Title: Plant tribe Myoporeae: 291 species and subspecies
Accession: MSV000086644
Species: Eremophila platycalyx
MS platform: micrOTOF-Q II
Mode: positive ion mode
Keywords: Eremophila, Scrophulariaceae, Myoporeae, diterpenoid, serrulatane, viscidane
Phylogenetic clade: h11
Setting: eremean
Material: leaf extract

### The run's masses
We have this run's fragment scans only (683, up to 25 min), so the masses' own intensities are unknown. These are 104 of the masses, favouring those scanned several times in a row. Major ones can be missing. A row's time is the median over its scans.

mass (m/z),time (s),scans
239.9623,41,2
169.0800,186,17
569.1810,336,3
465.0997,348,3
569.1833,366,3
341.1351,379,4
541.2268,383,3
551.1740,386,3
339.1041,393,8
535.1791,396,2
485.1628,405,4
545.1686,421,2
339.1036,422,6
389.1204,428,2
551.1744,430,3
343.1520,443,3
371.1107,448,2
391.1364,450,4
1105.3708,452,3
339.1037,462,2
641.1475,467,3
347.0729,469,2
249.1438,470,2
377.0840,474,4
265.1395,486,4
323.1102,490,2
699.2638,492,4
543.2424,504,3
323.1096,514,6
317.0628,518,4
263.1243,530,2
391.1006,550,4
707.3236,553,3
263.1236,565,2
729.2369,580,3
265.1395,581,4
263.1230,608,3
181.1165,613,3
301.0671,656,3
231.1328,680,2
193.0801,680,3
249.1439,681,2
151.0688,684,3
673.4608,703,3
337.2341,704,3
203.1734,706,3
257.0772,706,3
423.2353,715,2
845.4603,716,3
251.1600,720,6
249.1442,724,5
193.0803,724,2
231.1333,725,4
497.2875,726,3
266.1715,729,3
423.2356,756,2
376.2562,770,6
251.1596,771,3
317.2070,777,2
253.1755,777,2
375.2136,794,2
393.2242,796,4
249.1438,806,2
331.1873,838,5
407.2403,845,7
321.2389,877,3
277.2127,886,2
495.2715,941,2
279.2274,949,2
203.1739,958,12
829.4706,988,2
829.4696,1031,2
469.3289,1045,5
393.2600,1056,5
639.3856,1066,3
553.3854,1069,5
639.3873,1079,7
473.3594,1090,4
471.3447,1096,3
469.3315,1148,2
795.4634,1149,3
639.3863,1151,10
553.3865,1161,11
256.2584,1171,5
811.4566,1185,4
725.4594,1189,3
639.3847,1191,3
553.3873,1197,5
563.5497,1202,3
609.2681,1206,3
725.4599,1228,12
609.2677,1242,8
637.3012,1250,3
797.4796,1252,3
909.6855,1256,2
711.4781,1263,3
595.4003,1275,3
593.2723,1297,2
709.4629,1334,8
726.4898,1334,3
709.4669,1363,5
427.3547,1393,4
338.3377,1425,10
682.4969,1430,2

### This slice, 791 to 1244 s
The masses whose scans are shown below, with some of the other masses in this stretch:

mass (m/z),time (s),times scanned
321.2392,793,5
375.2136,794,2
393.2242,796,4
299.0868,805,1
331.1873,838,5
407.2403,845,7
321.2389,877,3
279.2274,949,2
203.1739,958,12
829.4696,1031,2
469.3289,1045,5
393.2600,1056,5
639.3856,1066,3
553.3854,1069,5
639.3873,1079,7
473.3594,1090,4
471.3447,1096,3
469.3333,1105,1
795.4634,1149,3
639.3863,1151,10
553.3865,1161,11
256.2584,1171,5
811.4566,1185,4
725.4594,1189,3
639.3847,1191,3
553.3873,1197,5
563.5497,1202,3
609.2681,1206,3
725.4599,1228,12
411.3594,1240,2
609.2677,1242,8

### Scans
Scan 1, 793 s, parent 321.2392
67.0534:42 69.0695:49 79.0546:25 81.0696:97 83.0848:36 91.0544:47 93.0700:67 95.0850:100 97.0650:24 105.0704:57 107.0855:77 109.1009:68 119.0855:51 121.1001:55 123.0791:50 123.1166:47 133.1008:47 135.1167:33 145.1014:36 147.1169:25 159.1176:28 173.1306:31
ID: Tentative composition C20H33O3+. (p = 0.84)

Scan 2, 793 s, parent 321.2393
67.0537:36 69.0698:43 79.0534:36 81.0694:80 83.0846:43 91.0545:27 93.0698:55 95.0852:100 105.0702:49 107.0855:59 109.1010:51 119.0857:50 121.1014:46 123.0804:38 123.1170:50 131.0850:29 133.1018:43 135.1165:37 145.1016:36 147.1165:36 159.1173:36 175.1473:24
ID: Tentative composition C20H33O3+. A better scan would help confirm this. (p = 0.83)

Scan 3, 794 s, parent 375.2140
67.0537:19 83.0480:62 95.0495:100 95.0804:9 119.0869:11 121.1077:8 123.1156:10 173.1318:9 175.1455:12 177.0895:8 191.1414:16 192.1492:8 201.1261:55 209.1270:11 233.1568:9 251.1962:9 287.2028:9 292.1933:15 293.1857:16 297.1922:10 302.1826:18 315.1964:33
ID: Losses from the precursor: C2H4O2 to 315.1964. Assigned ions: 315.1964 C20H27O3+, 201.1261 C14H17O+, 95.0495 C6H7O+, 83.0480 C5H7O+. [M+H-2H2O]+ of C22H34O7; probably Forskolin, C=CC1(C)CC(=O)C2(O)C(C)(O1)C(OC(C)=O)C(O)C1C(C)(C)CCC(O)C12C or a near isomer. (p = 0.89). Likely class: Prenol lipids.
Structure candidates for C22H34O7 [M+H-2H2O]+, most likely first: Forskolin, C=CC1(C)CC(=O)C2(O)C(C)(O1)C(OC(C)=O)C(O)C1C(C)(C)CCC(O)C12C 28%; Isoforskolin, C=CC1(C)CC(=O)C2(O)C(C)(O1)C(O)C(OC(C)=O)C1C(C)(C)CCC(O)C12C 6%; C=CC1(C)CC(=O)C2(O)C3(C)CCC(O)C(C)(C)C3C(O)C(OC(C)=O)C2(C)O1 (in silico) 4%; none of these 62%

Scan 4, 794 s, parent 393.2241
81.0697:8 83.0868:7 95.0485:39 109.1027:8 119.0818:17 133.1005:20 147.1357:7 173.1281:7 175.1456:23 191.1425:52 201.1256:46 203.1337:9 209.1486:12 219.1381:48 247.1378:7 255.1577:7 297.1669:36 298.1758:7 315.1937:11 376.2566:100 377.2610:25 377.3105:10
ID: Tentative composition C22H33O6+. Another ion of the same compound would help confirm this. (p = 0.70)

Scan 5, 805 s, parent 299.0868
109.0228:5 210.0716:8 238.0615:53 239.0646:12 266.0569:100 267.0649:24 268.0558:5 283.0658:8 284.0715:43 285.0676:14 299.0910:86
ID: [M+H]+ of C17H14O5; best candidate, uncertain: 5-hydroxy-6,7-dimethoxyflavone, COc1cc2oc(-c3ccccc3)cc(=O)c2c(O)c1OC. (p = 0.55).
Structure candidates for C17H14O5 [M+H]+, most likely first: 5-hydroxy-6,7-dimethoxyflavone, COc1cc2oc(-c3ccccc3)cc(=O)c2c(O)c1OC 55%; COc1cc2oc(-c3ccccc3)cc(=O)c2c(OC)c1O 3%; none of these 42%

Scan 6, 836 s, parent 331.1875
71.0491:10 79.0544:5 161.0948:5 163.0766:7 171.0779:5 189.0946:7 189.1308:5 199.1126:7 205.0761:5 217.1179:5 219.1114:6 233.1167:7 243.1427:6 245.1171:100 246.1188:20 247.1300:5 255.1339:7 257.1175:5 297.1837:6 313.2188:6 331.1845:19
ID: Tentative composition C20H27O4+. (p = 0.56)

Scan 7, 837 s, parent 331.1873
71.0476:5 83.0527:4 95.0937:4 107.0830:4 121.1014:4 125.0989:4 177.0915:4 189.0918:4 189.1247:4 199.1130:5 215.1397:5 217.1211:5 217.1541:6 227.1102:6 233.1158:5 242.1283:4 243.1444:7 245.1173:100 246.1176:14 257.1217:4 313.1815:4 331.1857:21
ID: Tentative composition C20H27O4+. (p = 0.55)

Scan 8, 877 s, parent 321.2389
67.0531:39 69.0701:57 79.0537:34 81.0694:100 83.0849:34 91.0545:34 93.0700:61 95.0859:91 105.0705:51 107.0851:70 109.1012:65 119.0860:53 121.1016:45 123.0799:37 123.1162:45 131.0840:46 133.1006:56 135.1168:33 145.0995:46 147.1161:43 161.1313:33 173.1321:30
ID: Assigned ions: 95.0859 C7H11+, 81.0694 C6H9+. Tentative composition C20H33O3+. (p = 0.53)

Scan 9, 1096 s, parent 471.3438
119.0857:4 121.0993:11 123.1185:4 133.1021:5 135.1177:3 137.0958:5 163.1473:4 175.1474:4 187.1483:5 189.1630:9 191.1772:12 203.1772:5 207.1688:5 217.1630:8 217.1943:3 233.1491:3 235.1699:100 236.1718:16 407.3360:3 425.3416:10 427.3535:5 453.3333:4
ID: Losses from the precursor: CH2O2 to 425.3416. [M+H]+ of C30H46O4; best candidate, uncertain: enoxolone, CC1(C(=O)O)CCC2(C)CCC3(C)C(=CC(=O)C4C5(C)CCC(O)C(C)(C)C5CCC43C)C2C1. (p = 0.67). Likely class: Prenol lipids. A better scan would help confirm this.
Structure candidates for C30H46O4 [M+H]+, most likely first: enoxolone, CC1(C(=O)O)CCC2(C)CCC3(C)C(=CC(=O)C4C5(C)CCC(O)C(C)(C)C5CCC43C)C2C1 67%; Obtusilin, CC1CCC2(C(=O)O)CCC3(C)C(=CC(=O)C4C5(C)CCC(O)C(C)(C)C5CCC43C)C2C1C 8%; CC1(C)CCC2(C(=O)O)CCC3(C)C(=CC(=O)C4C5(C)CCC(O)C(C)(C)C5CCC43C)C2C1 4%; Koetjapic acid, C=C(C)C1CCC2(C)C(CC=C3C4CC(C)(C(=O)O)CCC4(C)CCC32C)C1(C)CCC(=O)O 4%; none of these 17%

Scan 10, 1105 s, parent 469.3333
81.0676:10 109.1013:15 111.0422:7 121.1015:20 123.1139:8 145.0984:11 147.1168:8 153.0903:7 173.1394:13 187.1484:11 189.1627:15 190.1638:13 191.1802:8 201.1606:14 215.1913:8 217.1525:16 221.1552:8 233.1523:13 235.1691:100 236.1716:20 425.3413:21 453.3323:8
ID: Losses from the precursor: CO2 to 425.3413. Tentative composition C30H45O4+. (p = 0.84)

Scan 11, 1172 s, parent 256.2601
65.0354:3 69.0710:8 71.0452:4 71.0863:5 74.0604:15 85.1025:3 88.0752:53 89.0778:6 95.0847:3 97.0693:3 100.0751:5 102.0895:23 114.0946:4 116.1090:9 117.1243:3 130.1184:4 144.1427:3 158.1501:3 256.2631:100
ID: [M+H]+ of C16H33NO; a weak lead is Palmitamide, CCCCCCCCCCCCCCCC(N)=O or something close to it. A better scan would help confirm this. (p = 0.60).
Structure candidates for C16H33NO [M+H]+, most likely first: Palmitamide, CCCCCCCCCCCCCCCC(N)=O 17%; none of these 83%

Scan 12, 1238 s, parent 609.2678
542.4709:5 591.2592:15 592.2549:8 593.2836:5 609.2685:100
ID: Losses from the precursor: H2O to 591.2592. Tentative composition C32H42NaO10+.

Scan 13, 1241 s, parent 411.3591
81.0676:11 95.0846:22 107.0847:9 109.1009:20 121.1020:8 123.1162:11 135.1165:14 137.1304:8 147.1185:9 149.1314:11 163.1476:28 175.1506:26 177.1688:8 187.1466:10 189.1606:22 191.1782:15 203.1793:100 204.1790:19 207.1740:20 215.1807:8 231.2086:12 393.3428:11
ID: Fragments: 203.1793 C15H23+, 163.1476 C12H19+, 109.1009 C8H13+, 95.0846 C7H11+. Tentative composition C29H47O+. (p = 0.69)

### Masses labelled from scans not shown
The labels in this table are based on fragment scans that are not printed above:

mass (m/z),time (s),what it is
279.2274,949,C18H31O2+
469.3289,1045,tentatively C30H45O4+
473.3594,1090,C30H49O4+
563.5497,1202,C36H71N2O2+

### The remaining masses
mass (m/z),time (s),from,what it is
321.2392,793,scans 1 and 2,tentatively C20H33O3+
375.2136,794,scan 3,"likely Forskolin or an isomer, C22H34O7 [M+H-2H2O]+"
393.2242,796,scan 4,tentatively C22H33O6+
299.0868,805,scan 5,"tentatively 5-hydroxy-6,7-dimethoxyflavone, C17H14O5 [M+H]+"
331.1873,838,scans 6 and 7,tentatively C20H27O4+
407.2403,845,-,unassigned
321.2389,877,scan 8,tentatively C20H33O3+
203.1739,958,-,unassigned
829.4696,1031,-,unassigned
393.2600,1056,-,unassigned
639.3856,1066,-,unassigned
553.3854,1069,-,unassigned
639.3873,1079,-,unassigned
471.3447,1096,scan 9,"tentatively enoxolone, C30H46O4 [M+H]+"
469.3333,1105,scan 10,tentatively C30H45O4+
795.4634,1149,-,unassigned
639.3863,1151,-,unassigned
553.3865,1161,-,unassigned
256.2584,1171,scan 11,"tentatively Palmitamide or an isomer, C16H33NO [M+H]+, usually a lab contaminant"
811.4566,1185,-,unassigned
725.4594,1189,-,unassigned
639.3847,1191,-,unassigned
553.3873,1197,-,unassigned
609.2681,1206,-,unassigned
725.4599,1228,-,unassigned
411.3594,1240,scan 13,tentatively C29H47O+
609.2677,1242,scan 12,tentatively C32H42NaO10+